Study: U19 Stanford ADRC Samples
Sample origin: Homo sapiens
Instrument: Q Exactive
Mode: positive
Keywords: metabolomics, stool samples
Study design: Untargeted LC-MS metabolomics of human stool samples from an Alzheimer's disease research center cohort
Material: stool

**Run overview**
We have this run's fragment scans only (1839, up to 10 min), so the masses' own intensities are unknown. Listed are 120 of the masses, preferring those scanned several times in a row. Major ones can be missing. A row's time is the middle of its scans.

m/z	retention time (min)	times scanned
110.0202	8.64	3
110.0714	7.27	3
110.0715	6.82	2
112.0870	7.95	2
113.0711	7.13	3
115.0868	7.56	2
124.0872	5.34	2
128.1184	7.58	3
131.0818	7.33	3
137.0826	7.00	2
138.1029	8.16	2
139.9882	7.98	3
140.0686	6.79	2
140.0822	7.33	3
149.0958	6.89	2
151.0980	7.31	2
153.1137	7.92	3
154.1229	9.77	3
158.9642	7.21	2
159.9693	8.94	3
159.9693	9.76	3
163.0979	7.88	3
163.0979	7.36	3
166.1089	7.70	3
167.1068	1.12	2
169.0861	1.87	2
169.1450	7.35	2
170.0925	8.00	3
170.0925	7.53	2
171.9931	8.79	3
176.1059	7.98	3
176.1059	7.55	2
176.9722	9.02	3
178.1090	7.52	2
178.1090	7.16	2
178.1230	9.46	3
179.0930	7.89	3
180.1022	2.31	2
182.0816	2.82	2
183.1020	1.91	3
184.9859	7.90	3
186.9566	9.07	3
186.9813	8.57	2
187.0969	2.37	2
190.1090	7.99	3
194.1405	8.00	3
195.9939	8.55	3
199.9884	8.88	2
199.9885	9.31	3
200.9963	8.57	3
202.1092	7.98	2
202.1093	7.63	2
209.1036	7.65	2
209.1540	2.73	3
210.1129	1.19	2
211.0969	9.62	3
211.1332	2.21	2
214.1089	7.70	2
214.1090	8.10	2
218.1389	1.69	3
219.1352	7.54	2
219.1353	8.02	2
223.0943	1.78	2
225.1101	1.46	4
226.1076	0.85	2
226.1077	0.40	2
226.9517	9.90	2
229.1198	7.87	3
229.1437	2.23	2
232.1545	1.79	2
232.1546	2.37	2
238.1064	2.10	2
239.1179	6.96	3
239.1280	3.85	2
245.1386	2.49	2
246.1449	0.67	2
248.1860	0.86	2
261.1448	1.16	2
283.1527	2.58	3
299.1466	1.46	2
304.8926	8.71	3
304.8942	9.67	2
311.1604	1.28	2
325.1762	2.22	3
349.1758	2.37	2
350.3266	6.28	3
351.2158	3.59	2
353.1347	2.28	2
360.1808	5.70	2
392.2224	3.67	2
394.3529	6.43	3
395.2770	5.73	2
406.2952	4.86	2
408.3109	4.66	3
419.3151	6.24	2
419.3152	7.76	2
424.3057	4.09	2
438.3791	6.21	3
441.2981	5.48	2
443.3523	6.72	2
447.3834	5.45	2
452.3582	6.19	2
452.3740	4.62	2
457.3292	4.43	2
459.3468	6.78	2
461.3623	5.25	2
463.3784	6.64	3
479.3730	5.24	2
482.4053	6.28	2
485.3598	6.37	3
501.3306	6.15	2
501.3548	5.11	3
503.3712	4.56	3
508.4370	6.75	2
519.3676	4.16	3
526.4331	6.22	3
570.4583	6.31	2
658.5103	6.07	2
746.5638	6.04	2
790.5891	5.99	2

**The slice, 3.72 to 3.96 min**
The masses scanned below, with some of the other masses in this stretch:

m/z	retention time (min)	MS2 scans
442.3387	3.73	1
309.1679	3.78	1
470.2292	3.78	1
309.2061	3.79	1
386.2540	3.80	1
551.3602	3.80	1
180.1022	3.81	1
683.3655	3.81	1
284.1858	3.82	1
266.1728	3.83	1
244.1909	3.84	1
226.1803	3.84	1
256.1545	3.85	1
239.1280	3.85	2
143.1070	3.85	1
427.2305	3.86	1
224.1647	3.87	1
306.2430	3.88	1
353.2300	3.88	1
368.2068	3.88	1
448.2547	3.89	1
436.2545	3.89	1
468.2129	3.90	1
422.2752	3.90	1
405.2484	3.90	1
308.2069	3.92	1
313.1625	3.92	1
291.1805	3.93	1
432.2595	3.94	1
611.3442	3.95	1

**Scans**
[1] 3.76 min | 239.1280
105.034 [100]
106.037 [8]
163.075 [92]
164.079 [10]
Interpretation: Ion C13H19O4+, likely [M+H]+ of C13H18O4; structure open. (p = 0.99). Class: Benzene and substituted derivatives.
Assigned peaks: 163.075 C10H11O2+ (loss of C3H8O2); 105.034 C7H5O+ (loss of C6H14O3)

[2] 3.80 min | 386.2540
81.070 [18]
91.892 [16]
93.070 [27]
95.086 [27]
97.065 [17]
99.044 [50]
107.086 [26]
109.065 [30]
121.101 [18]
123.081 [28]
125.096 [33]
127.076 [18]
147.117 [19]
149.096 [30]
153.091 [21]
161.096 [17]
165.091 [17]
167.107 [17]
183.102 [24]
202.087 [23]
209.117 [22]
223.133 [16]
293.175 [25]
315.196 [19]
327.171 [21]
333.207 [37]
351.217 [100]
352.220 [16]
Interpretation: Best ion formula, uncertain: C20H36NO6+. (p = 0.85).
Assigned peaks: 351.217 C20H31O5+ (loss of H2O + NH3); 333.207 C20H29O4+ (loss of 2 H2O + NH3); 315.196 C20H27O3+; 293.175 C17H25O4+; 223.133 C13H19O3+ (loss of C7H17NO3); 209.117 C12H17O3+ (loss of C8H19NO3); 202.087 C12H12NO2+; 183.102 C10H15O3+; 167.107 C10H15O2+; 165.091 C10H13O2+; 161.096 C11H13O+; 153.091 C9H13O2+; 149.096 C10H13O+; 147.117 C11H15+; 127.076 C7H11O2+; 125.096 C8H13O+; 123.081 C8H11O+; 121.101 C9H13+; 109.065 C7H9O+; 107.086 C8H11+; 99.044 C5H7O2+; 97.065 C6H9O+; 95.086 C7H11+; 93.070 C7H9+; 81.070 C6H9+

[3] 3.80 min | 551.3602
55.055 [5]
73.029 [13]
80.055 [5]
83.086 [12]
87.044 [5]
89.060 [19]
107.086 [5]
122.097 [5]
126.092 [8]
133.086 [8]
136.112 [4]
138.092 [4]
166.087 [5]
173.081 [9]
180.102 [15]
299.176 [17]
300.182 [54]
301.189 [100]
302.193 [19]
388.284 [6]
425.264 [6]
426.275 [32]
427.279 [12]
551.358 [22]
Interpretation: Low-mass fragments fit 173.081 C8H13O4+, 133.086 C6H13O3+, 126.092 C7H12NO+, 122.097 C8H12N+, 89.060 C4H9O2+, 83.086 C6H11+, 73.029 C3H5O2+, 55.055 C4H7+.

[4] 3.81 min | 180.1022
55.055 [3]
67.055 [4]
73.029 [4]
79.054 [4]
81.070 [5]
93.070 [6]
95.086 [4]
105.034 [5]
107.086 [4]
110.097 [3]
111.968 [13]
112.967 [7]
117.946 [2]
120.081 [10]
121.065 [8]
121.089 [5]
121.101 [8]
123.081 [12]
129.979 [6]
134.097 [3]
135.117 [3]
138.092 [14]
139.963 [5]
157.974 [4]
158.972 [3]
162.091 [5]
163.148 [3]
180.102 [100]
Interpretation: Ion formula C10H14NO2+; adduct and structure open. (p = 1.00).
Assigned peaks: 180.102 precursor; 162.091 C10H12NO+ (loss of H2O); 138.092 C8H12NO+ (loss of C2H2O); 134.097 C9H12N+ (loss of CH2O2); 123.081 C8H11O+ (loss of C2H3NO); 121.101 C9H13+ (loss of CHNO2); 121.089 C8H11N+•; 121.065 C8H9O+ (loss of C2H5NO); 120.081 C8H10N+ (loss of C2H4O2); 110.097 C7H12N+ (loss of C3H2O2); 107.086 C8H11+ (loss of C2H3NO2); 105.034 C7H5O+ (loss of C3H9NO); 95.086 C7H11+ (loss of C3H3NO2); 93.070 C7H9+ (loss of C3H5NO2); 81.070 C6H9+ (loss of C4H5NO2); 79.054 C6H7+ (loss of C4H7NO2); 73.029 C3H5O2+ (loss of C7H9N); 67.055 C5H7+ (loss of C5H7NO2); 55.055 C4H7+ (loss of C6H7NO2)

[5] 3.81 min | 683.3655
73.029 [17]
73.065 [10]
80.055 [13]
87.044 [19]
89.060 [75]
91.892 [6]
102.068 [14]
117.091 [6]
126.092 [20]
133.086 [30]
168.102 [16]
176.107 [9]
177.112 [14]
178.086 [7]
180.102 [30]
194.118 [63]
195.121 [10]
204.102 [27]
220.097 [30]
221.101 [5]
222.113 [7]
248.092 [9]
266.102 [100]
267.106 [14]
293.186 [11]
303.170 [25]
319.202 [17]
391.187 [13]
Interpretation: Low-mass fragments fit 133.086 C6H13O3+, 126.092 C7H12NO+, 117.091 C6H13O2+, 89.060 C4H9O2+, 87.044 C4H7O2+, 73.065 C4H9O+, 73.029 C3H5O2+.

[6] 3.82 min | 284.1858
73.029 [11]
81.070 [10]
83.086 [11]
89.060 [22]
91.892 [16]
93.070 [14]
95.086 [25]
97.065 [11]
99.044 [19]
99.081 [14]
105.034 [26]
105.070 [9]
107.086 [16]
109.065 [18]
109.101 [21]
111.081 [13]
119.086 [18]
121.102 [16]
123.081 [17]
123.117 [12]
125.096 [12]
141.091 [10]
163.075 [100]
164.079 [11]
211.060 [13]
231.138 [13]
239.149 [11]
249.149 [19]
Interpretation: Ion C15H26NO4+, likely [M+NH4]+ of C15H22O4; structure open. (p = 0.94).
Assigned peaks: 249.149 C15H21O3+ (loss of H2O + NH3); 231.138 C15H19O2+ (loss of 2 H2O + NH3); 141.091 C8H13O2+ (loss of C7H13NO2); 125.096 C8H13O+ (loss of C7H13NO3); 123.117 C9H15+ (loss of C6H11NO4); 123.081 C8H11O+ (loss of C7H15NO3); 121.102 C9H13+ (loss of C6H13NO4); 119.086 C9H11+ (loss of C6H15NO4); 111.081 C7H11O+ (loss of C8H15NO3); 109.101 C8H13+ (loss of C7H13NO4); 109.065 C7H9O+ (loss of C8H17NO3); 107.086 C8H11+ (loss of C7H15NO4); 105.070 C8H9+ (loss of C7H17NO4); 105.034 C7H5O+; 99.081 C6H11O+ (loss of C9H15NO3); 99.044 C5H7O2+ (loss of C10H19NO2); 97.065 C6H9O+ (loss of C9H17NO3); 95.086 C7H11+ (loss of C8H15NO4); 93.070 C7H9+ (loss of C8H17NO4); 83.086 C6H11+; 81.070 C6H9+; 73.029 C3H5O2+

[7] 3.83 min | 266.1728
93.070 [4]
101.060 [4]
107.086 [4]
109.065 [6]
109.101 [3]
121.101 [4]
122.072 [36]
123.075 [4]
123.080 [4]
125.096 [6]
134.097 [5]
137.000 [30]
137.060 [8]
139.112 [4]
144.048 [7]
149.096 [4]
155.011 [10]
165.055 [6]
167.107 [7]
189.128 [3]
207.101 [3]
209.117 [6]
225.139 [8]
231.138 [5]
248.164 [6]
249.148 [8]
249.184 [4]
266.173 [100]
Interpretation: Ion formula C13H25NNaO3+; adduct and structure open. This ion alone may not settle the call.

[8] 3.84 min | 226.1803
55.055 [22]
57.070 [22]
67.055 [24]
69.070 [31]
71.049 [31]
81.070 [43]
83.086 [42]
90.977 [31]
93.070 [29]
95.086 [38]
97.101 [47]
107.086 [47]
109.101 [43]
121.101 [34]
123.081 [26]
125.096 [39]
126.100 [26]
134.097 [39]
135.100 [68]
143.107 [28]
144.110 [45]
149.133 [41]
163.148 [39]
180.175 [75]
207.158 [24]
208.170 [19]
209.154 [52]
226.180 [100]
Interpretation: Ion formula C13H24NO2+; adduct and structure open. (p = 1.00).
Assigned peaks: 226.180 precursor; 209.154 C13H21O2+ (loss of NH3); 208.170 C13H22NO+ (loss of H2O); 180.175 C12H22N+ (loss of CH2O2); 163.148 C12H19+ (loss of CH5NO2); 149.133 C11H17+ (loss of C2H7NO2); 143.107 C8H15O2+ (loss of C5H9N); 125.096 C8H13O+ (loss of C5H11NO); 123.081 C8H11O+ (loss of C5H13NO); 121.101 C9H13+ (loss of C4H11NO2); 109.101 C8H13+ (loss of C5H11NO2); 107.086 C8H11+ (loss of C5H13NO2); 97.101 C7H13+ (loss of C6H11NO2); 95.086 C7H11+ (loss of C6H13NO2); 93.070 C7H9+ (loss of C6H15NO2); 83.086 C6H11+ (loss of C7H13NO2); 81.070 C6H9+ (loss of C7H15NO2); 71.049 C4H7O+ (loss of C9H17NO); 69.070 C5H9+ (loss of C8H15NO2); 67.055 C5H7+ (loss of C8H17NO2); 57.070 C4H9+ (loss of C9H15NO2); 55.055 C4H7+ (loss of C9H17NO2)

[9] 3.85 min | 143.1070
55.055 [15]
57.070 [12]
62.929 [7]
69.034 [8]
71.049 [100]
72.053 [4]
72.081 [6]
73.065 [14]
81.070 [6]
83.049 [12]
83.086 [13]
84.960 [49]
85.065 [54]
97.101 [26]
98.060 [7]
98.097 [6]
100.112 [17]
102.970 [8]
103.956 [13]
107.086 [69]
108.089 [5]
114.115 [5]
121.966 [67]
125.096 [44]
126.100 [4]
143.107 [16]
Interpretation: Ion C8H15O2+, likely [M+H]+ of C8H14O2; structure open. (p = 0.86).
Assigned peaks: 143.107 precursor; 125.096 C8H13O+ (loss of H2O); 107.086 C8H11+ (loss of 2 H2O); 97.101 C7H13+ (loss of CH2O2); 85.065 C5H9O+ (loss of C3H6O); 83.086 C6H11+ (loss of C2H4O2); 83.049 C5H7O+ (loss of C3H8O); 81.070 C6H9+ (loss of C2H6O2); 73.065 C4H9O+ (loss of C4H6O); 71.049 C4H7O+ (loss of C4H8O); 69.034 C4H5O+ (loss of C4H10O); 57.070 C4H9+ (loss of C4H6O2); 55.055 C4H7+ (loss of C4H8O2)

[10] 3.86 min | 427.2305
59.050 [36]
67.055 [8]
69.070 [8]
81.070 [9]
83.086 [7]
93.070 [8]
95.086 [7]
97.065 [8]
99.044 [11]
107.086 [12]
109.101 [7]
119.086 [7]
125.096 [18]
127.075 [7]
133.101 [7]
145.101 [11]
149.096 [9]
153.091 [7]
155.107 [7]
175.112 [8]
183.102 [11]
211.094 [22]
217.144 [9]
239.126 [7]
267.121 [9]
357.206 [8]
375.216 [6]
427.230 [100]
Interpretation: Ion C20H36NaO8+, likely [M+Na]+ of C20H36O8; structure open. (p = 0.83).
Assigned peaks: 427.230 precursor; 267.121 C12H20NaO5+ (loss of C8H16O3); 239.126 C11H20NaO4+ (loss of C9H16O4); 217.144 C11H21O4+; 211.094 C9H16NaO4+; 183.102 C10H15O3+; 175.112 C12H15O+; 155.107 C9H15O2+; 153.091 C9H13O2+; 149.096 C10H13O+; 145.101 C11H13+; 133.101 C10H13+; 127.075 C7H11O2+; 125.096 C8H13O+; 119.086 C9H11+; 109.101 C8H13+; 107.086 C8H11+; 99.044 C5H7O2+; 97.065 C6H9O+; 95.086 C7H11+; 93.070 C7H9+; 83.086 C6H11+; 81.070 C6H9+; 69.070 C5H9+; 67.055 C5H7+; 59.050 C3H7O+

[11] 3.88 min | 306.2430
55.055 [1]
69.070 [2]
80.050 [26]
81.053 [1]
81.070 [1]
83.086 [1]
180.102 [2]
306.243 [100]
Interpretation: Ion formula C19H32NO2+; adduct and structure open. (p = 1.00).
Assigned peaks: 306.243 precursor; 180.102 C10H14NO2+ (loss of C9H18); 83.086 C6H11+; 81.070 C6H9+; 80.050 C5H6N+; 69.070 C5H9+; 55.055 C4H7+

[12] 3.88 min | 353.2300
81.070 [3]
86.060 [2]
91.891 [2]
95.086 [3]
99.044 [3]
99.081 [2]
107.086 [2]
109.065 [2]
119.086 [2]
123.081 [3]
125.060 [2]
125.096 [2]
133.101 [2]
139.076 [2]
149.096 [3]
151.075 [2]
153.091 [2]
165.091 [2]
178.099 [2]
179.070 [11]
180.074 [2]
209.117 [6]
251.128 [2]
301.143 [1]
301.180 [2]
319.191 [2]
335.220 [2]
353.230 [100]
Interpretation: Ion C18H34NaO5+, likely [M+Na]+ of C18H34O5; structure open. A better scan would help confirm this. (p = 0.71).
Assigned peaks: 353.230 precursor; 335.220 C18H32NaO4+ (loss of H2O); 178.099 C11H14O2+•; 165.091 C10H13O2+; 153.091 C9H13O2+; 151.075 C9H11O2+; 149.096 C10H13O+; 139.076 C8H11O2+; 133.101 C10H13+; 125.096 C8H13O+; 125.060 C7H9O2+; 123.081 C8H11O+; 119.086 C9H11+; 109.065 C7H9O+; 107.086 C8H11+; 99.081 C6H11O+; 99.044 C5H7O2+; 95.086 C7H11+; 81.070 C6H9+

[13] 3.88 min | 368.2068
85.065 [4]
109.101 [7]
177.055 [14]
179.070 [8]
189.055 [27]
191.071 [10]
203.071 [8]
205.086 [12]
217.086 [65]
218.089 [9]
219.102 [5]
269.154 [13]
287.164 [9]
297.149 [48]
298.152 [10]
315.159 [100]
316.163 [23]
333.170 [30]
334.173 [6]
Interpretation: Ion C19H30NO6+, likely [M+NH4]+ of C19H26O6; structure open. (p = 0.97).
Assigned peaks: 333.170 C19H25O5+ (loss of H2O + NH3); 315.159 C19H23O4+ (loss of 2 H2O + NH3); 297.149 C19H21O3+; 287.164 C18H23O3+; 269.154 C18H21O2+; 219.102 C13H15O3+ (loss of C6H15NO3); 205.086 C12H13O3+ (loss of C7H17NO3); 191.071 C11H11O3+ (loss of C8H19NO3); 189.055 C11H9O3+; 179.070 C10H11O3+ (loss of C9H19NO3); 177.055 C10H9O3+ (loss of C9H21NO3); 109.101 C8H13+; 85.065 C5H9O+

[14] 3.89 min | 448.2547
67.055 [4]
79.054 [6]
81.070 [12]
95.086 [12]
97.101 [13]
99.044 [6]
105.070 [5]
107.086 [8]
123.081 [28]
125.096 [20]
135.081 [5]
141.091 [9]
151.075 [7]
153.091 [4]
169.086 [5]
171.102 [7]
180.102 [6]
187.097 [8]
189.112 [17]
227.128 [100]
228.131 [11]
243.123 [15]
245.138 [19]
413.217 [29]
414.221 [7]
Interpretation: Best ion formula, uncertain: C21H38NO9+.
Assigned peaks: 413.217 C21H33O8+ (loss of H2O + NH3); 245.138 C12H21O5+; 243.123 C12H19O5+; 227.128 C12H19O4+; 189.112 C9H17O4+; 187.097 C9H15O4+; 180.102 C10H14NO2+; 171.102 C9H15O3+; 169.086 C9H13O3+; 153.091 C9H13O2+; 151.075 C9H11O2+; 141.091 C8H13O2+; 135.081 C9H11O+; 125.096 C8H13O+; 123.081 C8H11O+; 107.086 C8H11+; 105.070 C8H9+; 99.044 C5H7O2+; 97.101 C7H13+; 95.086 C7H11+; 81.070 C6H9+; 79.054 C6H7+; 67.055 C5H7+

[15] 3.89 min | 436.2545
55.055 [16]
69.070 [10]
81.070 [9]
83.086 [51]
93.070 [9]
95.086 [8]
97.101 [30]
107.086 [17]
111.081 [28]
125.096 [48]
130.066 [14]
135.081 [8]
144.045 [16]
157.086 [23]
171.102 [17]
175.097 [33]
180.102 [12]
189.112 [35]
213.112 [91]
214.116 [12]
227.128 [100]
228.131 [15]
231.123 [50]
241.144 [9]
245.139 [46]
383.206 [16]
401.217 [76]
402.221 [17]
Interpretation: Best ion formula, uncertain: C20H38NO9+.
Assigned peaks: 401.217 C20H33O8+ (loss of H2O + NH3); 383.206 C20H31O7+ (loss of 2 H2O + NH3); 245.139 C12H21O5+ (loss of C8H17NO4); 241.144 C13H21O4+ (loss of C7H17NO5); 231.123 C11H19O5+; 227.128 C12H19O4+; 213.112 C11H17O4+; 189.112 C9H17O4+; 180.102 C10H14NO2+; 175.097 C8H15O4+; 171.102 C9H15O3+; 157.086 C8H13O3+; 135.081 C9H11O+; 125.096 C8H13O+; 111.081 C7H11O+; 107.086 C8H11+; 97.101 C7H13+; 95.086 C7H11+; 93.070 C7H9+; 83.086 C6H11+; 81.070 C6H9+; 69.070 C5H9+; 55.055 C4H7+

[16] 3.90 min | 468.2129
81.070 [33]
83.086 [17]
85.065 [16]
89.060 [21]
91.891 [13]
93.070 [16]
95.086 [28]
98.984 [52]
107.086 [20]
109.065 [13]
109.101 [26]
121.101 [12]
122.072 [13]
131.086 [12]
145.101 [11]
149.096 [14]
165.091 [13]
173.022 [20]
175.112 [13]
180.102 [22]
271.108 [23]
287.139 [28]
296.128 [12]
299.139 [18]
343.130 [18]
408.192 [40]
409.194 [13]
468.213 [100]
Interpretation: Best ion formula, uncertain: C25H30N3O6+. A better scan would help confirm this. (p = 0.81).
Assigned peaks: 468.213 precursor; 408.192 C23H26N3O4+ (loss of C2H4O2); 343.130 C18H19N2O5+ (loss of C7H11NO); 299.139 C17H19N2O3+ (loss of C8H11NO3); 296.128 C18H18NO3+ (loss of C7H12N2O3); 287.139 C16H19N2O3+ (loss of C9H11NO3); 271.108 C15H15N2O3+ (loss of C10H15NO3); 180.102 C10H14NO2+; 175.112 C12H15O+; 165.091 C10H13O2+; 149.096 C10H13O+; 145.101 C11H13+; 131.086 C10H11+; 122.072 C6H8N3+; 121.101 C9H13+; 109.101 C8H13+; 109.065 C7H9O+; 107.086 C8H11+; 95.086 C7H11+; 93.070 C7H9+; 85.065 C5H9O+; 83.086 C6H11+; 81.070 C6H9+

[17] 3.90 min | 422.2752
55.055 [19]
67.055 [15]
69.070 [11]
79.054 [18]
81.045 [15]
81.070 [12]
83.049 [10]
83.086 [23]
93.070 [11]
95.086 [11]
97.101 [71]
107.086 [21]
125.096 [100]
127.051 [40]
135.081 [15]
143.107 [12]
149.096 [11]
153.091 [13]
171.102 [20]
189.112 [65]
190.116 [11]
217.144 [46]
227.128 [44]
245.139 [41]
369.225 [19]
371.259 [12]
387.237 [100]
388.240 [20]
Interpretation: Elutes with scan 10, and together they fit one molecule, C20H36O8, as [M+Na]+ there and [M+NH4]+ here. So this ion is probably C20H40NO8+.
Assigned peaks: 387.237 C20H35O7+ (loss of H2O + NH3); 245.139 C12H21O5+ (loss of C8H19NO3); 227.128 C12H19O4+; 217.144 C11H21O4+; 189.112 C9H17O4+; 171.102 C9H15O3+; 153.091 C9H13O2+; 149.096 C10H13O+; 143.107 C8H15O2+; 135.081 C9H11O+; 125.096 C8H13O+; 107.086 C8H11+; 97.101 C7H13+; 95.086 C7H11+; 93.070 C7H9+; 83.086 C6H11+; 83.049 C5H7O+; 81.070 C6H9+; 79.054 C6H7+; 69.070 C5H9+; 67.055 C5H7+; 55.055 C4H7+

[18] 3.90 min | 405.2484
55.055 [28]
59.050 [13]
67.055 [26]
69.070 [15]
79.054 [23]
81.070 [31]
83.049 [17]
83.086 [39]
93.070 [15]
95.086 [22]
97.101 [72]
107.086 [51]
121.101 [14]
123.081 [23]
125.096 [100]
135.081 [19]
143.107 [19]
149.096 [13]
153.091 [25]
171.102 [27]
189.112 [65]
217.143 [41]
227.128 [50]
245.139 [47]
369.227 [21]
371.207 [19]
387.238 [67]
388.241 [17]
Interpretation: Elutes with scan 10, and together they fit one molecule, C20H36O8, as [M+Na]+ there and [M+H]+ here. So this ion is probably C20H37O8+.
Assigned peaks: 387.238 C20H35O7+ (loss of H2O); 371.207 C19H31O7+; 369.227 C20H33O6+ (loss of 2 H2O); 245.139 C12H21O5+ (loss of C8H16O3); 227.128 C12H19O4+ (loss of C8H18O4); 217.143 C11H21O4+ (loss of C9H16O4); 189.112 C9H17O4+; 171.102 C9H15O3+; 153.091 C9H13O2+; 149.096 C10H13O+; 143.107 C8H15O2+; 135.081 C9H11O+; 125.096 C8H13O+; 123.081 C8H11O+; 121.101 C9H13+; 107.086 C8H11+; 97.101 C7H13+; 95.086 C7H11+; 93.070 C7H9+; 83.086 C6H11+; 83.049 C5H7O+; 81.070 C6H9+; 79.054 C6H7+; 69.070 C5H9+; 67.055 C5H7+; 59.050 C3H7O+; 55.055 C4H7+

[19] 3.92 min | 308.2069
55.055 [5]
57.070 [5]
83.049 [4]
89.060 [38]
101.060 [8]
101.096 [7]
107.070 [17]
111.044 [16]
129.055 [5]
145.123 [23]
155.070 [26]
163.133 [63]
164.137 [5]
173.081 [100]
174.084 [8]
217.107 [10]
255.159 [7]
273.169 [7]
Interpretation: Ion formula C14H30NO6+; adduct and structure open. (p = 1.00).
Assigned peaks: 273.169 C14H25O5+ (loss of H2O + NH3); 255.159 C14H23O4+ (loss of 2 H2O + NH3); 163.133 C8H19O3+ (loss of C6H11NO3); 155.070 C8H11O3+; 145.123 C8H17O2+ (loss of C6H13NO4); 129.055 C6H9O3+; 111.044 C6H7O2+; 107.070 C4H11O3+; 101.096 C6H13O+; 101.060 C5H9O2+; 89.060 C4H9O2+; 83.049 C5H7O+; 57.070 C4H9+; 55.055 C4H7+

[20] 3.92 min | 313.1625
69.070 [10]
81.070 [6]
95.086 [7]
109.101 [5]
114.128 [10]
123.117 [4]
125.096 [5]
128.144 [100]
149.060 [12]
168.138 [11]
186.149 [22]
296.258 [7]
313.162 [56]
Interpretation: Ion formula C14H26NaO6+; adduct and structure open. This ion alone may not settle the call. Some main peaks are unassigned, so the spectrum may be mixed.

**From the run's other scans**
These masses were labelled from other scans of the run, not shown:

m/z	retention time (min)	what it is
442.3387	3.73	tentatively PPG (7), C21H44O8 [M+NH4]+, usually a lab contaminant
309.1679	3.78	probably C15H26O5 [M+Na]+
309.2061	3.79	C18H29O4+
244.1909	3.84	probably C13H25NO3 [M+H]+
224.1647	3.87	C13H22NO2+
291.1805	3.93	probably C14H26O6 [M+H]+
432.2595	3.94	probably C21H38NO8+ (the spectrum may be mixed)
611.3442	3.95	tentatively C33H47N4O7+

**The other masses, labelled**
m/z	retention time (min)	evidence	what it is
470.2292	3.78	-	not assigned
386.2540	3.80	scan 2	tentatively C20H36NO6+
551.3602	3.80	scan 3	not assigned
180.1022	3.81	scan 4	C10H14NO2+
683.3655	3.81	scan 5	not assigned
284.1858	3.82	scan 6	probably C15H22O4 [M+NH4]+
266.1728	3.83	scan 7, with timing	probably [M+Na]+ of the molecule that gives 244.1909 (C13H25NO3)
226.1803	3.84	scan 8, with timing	probably [M+H-H2O]+ of the molecule that gives 244.1909 (C13H25NO3)
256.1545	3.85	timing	probably [M+NH4]+ of the molecule that gives 239.1280 (C13H18O4)
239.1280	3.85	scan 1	probably C13H18O4 [M+H]+
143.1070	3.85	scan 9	probably C8H14O2 [M+H]+
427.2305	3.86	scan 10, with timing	probably [M+Na]+ of the molecule that gives 422.2752 (C20H36O8)
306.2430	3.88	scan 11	C19H32NO2+
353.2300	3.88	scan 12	probably C18H34O5 [M+Na]+
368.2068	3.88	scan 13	probably C19H26O6 [M+NH4]+
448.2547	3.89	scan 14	tentatively C21H38NO9+
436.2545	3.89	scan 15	tentatively C20H38NO9+
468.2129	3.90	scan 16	tentatively C25H30N3O6+
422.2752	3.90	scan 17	probably C20H36O8 [M+NH4]+
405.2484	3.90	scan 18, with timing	probably [M+H]+ of the molecule that gives 422.2752 (C20H36O8)
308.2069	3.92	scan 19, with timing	probably [M+NH4]+ of the molecule that gives 291.1805 (C14H26O6)
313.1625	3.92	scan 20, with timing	probably [M+Na]+ of the molecule that gives 291.1805 (C14H26O6)

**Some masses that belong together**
- At 3.84 min, 3 masses probably come from one molecule, C13H25NO3: 244.1909 [M+H]+, 266.1728 [M+Na]+ and 226.1803 [M+H-H2O]+.
- At 3.85 min, 2 masses probably come from one molecule, C13H18O4: 239.1280 [M+H]+ and 256.1545 [M+NH4]+.
- At 3.90 min, 3 masses probably come from one molecule, C20H36O8: 422.2752 [M+NH4]+, 405.2484 [M+H]+ and 427.2305 [M+Na]+.
- At 3.93 min, 3 masses probably come from one molecule, C14H26O6: 291.1805 [M+H]+, 313.1625 [M+Na]+ and 308.2069 [M+NH4]+.